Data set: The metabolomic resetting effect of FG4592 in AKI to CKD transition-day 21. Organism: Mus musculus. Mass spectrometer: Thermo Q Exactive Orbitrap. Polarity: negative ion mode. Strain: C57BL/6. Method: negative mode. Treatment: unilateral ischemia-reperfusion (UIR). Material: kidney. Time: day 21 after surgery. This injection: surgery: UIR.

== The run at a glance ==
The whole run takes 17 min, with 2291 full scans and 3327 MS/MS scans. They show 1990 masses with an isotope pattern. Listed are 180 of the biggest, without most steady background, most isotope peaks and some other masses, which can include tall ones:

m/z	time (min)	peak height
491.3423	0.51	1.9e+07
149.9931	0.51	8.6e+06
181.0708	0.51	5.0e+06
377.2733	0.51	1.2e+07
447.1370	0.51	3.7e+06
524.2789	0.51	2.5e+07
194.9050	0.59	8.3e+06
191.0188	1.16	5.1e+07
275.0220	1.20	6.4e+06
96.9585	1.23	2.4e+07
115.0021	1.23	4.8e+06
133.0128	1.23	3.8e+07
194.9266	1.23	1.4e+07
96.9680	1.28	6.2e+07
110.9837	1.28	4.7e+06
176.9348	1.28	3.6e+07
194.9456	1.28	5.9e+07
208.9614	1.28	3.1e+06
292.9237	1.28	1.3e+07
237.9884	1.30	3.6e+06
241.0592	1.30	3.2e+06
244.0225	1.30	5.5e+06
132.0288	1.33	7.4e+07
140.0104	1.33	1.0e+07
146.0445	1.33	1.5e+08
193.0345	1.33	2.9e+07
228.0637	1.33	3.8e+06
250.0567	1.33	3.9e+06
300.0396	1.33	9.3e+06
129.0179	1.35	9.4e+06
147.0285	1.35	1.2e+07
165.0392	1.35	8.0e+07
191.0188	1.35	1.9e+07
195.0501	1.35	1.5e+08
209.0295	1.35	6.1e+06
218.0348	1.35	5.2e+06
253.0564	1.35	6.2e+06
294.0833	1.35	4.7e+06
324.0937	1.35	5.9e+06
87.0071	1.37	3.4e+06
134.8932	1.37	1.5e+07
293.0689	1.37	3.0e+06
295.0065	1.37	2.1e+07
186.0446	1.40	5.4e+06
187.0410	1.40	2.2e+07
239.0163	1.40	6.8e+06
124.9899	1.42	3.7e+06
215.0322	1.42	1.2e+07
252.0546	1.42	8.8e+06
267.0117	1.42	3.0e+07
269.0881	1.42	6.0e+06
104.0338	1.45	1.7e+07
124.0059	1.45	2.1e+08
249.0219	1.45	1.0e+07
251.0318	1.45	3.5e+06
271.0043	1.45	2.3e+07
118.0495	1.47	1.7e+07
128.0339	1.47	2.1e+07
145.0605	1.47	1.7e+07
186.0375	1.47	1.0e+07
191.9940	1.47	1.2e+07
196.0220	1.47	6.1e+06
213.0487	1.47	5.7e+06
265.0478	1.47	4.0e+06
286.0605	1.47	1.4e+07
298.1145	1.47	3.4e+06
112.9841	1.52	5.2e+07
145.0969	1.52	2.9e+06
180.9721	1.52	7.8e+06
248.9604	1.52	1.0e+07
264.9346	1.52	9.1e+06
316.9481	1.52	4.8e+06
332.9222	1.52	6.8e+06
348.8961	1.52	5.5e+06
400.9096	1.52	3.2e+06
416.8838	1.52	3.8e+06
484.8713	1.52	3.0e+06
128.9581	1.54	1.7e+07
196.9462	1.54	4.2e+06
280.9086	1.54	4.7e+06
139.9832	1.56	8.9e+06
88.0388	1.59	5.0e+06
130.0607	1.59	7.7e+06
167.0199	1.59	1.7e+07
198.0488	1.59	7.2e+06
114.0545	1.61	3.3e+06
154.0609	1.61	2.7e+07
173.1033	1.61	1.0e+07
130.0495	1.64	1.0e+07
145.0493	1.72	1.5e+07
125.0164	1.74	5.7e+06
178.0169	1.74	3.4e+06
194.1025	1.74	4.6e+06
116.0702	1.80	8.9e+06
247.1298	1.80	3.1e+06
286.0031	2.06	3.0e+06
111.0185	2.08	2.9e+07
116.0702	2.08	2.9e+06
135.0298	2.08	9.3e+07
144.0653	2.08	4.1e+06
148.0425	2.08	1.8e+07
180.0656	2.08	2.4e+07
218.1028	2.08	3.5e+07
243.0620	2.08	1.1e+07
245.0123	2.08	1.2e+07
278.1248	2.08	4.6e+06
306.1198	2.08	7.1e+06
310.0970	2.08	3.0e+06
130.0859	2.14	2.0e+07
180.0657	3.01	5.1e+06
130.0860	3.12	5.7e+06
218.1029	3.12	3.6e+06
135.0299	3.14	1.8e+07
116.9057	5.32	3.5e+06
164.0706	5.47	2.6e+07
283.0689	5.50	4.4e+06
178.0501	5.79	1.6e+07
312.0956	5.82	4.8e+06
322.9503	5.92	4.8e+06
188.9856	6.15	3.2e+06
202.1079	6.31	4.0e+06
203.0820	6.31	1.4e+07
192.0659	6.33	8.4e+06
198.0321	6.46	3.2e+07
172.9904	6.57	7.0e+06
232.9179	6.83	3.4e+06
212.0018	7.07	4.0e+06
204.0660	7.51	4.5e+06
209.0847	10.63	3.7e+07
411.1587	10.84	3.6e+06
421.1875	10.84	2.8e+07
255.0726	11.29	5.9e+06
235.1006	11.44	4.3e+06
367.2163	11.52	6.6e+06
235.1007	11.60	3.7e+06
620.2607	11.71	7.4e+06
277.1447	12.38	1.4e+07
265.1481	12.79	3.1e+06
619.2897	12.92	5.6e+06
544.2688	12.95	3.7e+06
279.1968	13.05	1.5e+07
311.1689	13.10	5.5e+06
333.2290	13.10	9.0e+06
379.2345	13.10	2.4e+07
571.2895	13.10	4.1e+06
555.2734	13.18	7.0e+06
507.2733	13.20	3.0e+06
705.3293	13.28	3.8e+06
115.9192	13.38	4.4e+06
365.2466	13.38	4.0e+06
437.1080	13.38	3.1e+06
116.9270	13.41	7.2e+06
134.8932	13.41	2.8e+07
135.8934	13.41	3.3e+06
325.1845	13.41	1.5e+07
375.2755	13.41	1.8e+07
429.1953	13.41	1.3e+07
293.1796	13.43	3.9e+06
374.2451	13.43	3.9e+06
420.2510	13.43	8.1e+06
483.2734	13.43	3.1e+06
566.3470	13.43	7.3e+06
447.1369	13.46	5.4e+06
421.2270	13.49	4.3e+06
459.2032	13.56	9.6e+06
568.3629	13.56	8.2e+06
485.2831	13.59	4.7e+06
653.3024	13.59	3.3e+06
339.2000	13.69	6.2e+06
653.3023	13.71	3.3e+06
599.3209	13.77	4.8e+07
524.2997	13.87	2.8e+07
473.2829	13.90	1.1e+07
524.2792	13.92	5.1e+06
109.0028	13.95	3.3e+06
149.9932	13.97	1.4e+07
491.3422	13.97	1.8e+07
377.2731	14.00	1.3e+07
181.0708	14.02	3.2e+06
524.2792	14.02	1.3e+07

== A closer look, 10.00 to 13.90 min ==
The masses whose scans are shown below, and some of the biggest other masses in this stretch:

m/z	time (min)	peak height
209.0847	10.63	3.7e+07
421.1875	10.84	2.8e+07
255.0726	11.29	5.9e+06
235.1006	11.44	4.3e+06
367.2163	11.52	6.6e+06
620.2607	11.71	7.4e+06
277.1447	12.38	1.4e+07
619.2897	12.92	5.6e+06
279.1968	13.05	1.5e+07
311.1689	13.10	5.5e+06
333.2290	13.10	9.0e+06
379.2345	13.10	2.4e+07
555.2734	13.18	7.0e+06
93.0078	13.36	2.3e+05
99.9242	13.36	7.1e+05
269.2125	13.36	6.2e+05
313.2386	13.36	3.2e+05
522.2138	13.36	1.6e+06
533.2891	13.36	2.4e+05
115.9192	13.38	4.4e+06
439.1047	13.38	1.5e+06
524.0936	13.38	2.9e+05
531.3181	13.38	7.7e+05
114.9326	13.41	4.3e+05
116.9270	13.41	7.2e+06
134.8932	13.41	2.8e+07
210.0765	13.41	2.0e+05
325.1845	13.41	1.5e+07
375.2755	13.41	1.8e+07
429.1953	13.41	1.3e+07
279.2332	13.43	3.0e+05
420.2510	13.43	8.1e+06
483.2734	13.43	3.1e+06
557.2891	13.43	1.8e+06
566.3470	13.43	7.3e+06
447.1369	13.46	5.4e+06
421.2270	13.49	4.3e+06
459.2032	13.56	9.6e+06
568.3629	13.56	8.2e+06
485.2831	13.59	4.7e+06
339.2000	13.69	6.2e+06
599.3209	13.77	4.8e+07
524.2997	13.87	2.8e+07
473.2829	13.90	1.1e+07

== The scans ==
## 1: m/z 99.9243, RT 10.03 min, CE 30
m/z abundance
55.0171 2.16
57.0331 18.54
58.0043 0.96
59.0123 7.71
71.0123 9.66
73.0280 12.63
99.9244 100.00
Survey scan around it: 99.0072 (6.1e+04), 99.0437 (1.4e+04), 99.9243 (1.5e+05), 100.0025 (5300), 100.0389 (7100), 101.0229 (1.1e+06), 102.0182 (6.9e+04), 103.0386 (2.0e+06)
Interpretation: No confident match or formula.

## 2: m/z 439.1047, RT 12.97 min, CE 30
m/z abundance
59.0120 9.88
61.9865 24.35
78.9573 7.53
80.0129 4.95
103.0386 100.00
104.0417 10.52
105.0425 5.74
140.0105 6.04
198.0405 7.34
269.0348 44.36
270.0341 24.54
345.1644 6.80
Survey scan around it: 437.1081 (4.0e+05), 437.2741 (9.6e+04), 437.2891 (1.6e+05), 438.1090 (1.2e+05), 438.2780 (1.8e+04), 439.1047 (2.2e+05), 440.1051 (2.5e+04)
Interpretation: Small ions: 103.0386 C4H7O3-, 59.0120 C2H3O2-.

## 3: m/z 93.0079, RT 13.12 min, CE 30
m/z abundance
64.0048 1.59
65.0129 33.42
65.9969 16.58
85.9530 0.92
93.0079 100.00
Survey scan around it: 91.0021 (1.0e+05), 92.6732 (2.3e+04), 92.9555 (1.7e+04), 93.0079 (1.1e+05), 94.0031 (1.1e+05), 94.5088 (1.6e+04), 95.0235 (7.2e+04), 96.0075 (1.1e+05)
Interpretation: Likely formula C4H2N2O ([M-H]-, ion C4HN2O-). Confidence 0.98.
Assigned peaks:
65.0129: C3HN2- (CO lost)
65.9969: C3NO- (HCN lost)
93.0079: precursor
Ranked candidates for C4H2N2O [M-H]-:
2-(hydroxymethylidene)propanedinitrile, N#CC(C#N)=CO, p=0.32
something else, p=0.68

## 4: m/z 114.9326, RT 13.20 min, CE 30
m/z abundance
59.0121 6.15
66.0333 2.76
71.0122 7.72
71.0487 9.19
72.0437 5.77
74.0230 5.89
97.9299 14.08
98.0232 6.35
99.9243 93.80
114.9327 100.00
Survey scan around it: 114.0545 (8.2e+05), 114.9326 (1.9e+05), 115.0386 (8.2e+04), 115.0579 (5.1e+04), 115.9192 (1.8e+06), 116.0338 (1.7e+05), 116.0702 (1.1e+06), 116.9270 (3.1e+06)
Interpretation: Unassigned.

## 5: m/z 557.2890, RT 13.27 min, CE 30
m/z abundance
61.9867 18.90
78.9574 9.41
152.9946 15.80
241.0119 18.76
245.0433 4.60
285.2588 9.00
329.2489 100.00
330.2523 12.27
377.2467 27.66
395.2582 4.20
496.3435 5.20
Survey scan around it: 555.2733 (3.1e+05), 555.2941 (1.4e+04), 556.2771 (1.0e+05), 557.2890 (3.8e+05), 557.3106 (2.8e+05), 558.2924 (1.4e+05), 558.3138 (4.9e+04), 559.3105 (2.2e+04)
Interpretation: [M-H]- of LPG 22:5, C28H47O9P (rule-based lipid annotation). Double-bond position and branching are not determined.
Assigned peaks:
78.9574: O3P-
152.9946: C3H6O5P-
285.2588: C21H33-

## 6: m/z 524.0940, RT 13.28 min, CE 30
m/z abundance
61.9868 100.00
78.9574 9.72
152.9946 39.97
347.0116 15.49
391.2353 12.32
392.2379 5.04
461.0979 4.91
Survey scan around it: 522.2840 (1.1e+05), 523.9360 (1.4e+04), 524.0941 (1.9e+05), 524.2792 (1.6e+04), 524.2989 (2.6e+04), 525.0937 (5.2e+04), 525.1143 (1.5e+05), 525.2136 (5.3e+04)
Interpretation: Formula candidates: C22H23NO12P-, score 0.31.

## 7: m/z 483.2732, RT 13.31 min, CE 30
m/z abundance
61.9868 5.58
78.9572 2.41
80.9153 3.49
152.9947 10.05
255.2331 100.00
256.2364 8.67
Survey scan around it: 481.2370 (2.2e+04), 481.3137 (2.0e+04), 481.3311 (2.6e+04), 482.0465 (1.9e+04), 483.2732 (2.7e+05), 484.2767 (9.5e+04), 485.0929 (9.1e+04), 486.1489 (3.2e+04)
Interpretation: Lipid: LPG 16:0 (C22H45O9P, [M-H]-).
Assigned peaks:
152.9947: C3H6O5P-
255.2331: C16H31O2-

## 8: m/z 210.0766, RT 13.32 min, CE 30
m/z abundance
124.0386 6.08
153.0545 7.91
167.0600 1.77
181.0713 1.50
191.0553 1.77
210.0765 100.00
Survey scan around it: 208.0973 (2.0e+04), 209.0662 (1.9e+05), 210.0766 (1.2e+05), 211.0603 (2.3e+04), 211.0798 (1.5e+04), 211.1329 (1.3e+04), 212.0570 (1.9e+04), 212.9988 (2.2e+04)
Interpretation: Tentative composition C10H12NO4-. This scan alone may not settle the call. Confidence 0.80.
Assigned peaks:
124.0386: C6H6NO2- (C4H6O2 lost)
153.0545: C8H9O3- (C2H3NO lost)
210.0765: precursor

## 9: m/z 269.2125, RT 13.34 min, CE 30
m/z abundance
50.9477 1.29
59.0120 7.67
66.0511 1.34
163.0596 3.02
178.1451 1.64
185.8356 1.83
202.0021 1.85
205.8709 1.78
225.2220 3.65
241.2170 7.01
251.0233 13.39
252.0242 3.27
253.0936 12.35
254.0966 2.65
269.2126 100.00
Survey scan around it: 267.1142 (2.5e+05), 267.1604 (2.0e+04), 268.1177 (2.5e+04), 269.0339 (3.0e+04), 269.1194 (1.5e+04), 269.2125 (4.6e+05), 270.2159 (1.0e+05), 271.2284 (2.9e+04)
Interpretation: Losses from the precursor: CO to 241.2170, CO2 to 225.2220. Small ions: 59.0120 C2H3O2-.

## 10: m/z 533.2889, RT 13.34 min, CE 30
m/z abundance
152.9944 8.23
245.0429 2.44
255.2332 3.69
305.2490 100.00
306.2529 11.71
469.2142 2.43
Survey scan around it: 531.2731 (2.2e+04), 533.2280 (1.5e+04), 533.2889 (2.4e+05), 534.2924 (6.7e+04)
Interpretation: [M-H]- of LPG 20:3, C26H47O9P (rule-based lipid annotation). The chain is known only by its carbons and double bonds.
Assigned peaks:
152.9944: C3H6O5P-

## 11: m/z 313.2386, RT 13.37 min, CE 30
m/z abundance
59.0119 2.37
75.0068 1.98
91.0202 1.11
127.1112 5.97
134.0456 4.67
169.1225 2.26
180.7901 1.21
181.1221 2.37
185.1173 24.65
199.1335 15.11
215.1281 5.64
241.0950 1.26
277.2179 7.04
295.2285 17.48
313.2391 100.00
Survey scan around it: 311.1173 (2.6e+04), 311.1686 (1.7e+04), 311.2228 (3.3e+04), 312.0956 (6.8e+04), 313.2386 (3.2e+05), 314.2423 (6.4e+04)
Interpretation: Losses from the precursor: H2O to 295.2285, 2 H2O to 277.2179. Small ions: 75.0068 C2H3O3-, 59.0119 C2H3O2-.

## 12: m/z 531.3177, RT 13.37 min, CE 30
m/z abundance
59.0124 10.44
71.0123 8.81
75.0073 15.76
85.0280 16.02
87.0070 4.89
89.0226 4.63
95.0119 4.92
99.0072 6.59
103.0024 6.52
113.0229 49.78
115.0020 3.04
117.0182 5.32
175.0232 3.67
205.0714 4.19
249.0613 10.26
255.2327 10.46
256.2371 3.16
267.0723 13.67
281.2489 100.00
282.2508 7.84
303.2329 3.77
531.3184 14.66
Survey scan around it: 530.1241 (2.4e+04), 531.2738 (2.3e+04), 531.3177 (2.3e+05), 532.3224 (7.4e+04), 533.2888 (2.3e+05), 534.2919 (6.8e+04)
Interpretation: Likely formula C27H48O10 ([M-H]-, ion C27H47O10-). Confidence 0.95.
Assigned peaks:
59.0124: C2H3O2-
71.0123: C3H3O2-
75.0073: C2H3O3-
85.0280: C4H5O2-
87.0070: C3H3O3-
89.0226: C3H5O3-
95.0119: C5H3O2-
99.0072: C4H3O3-
103.0024: C3H3O4-
113.0229: C5H5O3-
117.0182: C4H5O4-
205.0714: C8H13O6-
249.0613: C9H13O8-
255.2327: C16H31O2-
267.0723: C9H15O9-
531.3184: precursor
Ranked candidates for C27H48O10 [M-H]-:
CCCCCCCCC=CCCCCCCCC(=O)OCC(O)COC1OC(C(=O)O)C(O)C(O)C1O (in silico), p=0.08
CCCCCCCCC=CCCCCCCCC(=O)OCC(CO)OC1OC(C(=O)O)C(O)C(O)C1O (in silico), p=0.05
CCCCCCCCC=CCCCCCCCC(=O)OC(CO)COC1OC(C(=O)O)C(O)C(O)C1O (in silico), p=0.04
something else, p=0.83

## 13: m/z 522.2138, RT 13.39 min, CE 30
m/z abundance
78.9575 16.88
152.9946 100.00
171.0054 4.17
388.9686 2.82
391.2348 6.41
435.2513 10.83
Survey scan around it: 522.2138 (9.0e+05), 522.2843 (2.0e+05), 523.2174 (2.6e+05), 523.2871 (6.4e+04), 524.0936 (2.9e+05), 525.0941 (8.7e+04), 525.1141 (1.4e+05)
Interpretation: Formula candidates: C26H38NO6P2-, score 0.28.

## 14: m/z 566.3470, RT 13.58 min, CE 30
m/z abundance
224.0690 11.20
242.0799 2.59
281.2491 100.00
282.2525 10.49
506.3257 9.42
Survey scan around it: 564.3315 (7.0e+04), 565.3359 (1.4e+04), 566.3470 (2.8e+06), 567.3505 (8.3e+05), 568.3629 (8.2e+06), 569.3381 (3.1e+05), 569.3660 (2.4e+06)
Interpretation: Fragments are those of a lysophosphatidylcholine. Mass fits LPC 18:1, C26H52NO7P, as [M+HCOO]-. Double-bond position and branching are not determined.

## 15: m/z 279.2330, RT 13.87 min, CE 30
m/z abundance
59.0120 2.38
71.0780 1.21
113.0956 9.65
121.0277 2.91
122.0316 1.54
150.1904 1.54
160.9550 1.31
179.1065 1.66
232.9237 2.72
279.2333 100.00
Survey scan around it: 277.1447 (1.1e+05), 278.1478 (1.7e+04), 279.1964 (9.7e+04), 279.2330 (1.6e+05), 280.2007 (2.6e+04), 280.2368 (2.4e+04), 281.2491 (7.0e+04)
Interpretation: Tentatively the lipid FA 18:2 (C18H32O2, [M-H]-). This scan alone may not settle the call. Confidence 0.59.
Assigned peaks:
59.0120: C2H3O2-
113.0956: C7H13O-
179.1065: C11H15O2-
279.2333: precursor

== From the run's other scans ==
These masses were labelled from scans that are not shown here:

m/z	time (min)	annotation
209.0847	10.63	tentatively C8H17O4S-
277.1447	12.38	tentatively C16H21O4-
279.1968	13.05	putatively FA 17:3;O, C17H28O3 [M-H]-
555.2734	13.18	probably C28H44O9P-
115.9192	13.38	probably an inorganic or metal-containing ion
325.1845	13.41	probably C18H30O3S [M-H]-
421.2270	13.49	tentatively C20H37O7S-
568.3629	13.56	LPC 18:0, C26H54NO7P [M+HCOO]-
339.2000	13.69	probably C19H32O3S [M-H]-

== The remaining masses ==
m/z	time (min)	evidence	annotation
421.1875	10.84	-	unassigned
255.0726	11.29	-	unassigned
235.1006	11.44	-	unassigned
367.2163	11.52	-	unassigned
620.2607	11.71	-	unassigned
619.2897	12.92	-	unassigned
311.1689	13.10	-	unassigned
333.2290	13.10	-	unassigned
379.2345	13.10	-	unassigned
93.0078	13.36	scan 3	probably C4H2N2O [M-H]-
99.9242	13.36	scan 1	unassigned
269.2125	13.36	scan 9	unassigned
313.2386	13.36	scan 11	unassigned
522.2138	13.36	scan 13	unassigned
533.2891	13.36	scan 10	LPG 20:3, C26H47O9P [M-H]-
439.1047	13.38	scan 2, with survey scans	probably an isotope peak of 437.1080
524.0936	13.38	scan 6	unassigned
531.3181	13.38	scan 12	probably C27H48O10 [M-H]-
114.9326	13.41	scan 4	unassigned
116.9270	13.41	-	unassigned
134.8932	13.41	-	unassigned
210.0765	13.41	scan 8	tentatively C10H12NO4-
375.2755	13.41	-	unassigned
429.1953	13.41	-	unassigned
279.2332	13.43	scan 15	tentatively FA 18:2, C18H32O2 [M-H]-
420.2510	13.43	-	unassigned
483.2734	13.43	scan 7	LPG 16:0, C22H45O9P [M-H]-
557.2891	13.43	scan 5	LPG 22:5, C28H47O9P [M-H]-
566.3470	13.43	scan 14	LPC 18:1, C26H52NO7P [M+HCOO]-
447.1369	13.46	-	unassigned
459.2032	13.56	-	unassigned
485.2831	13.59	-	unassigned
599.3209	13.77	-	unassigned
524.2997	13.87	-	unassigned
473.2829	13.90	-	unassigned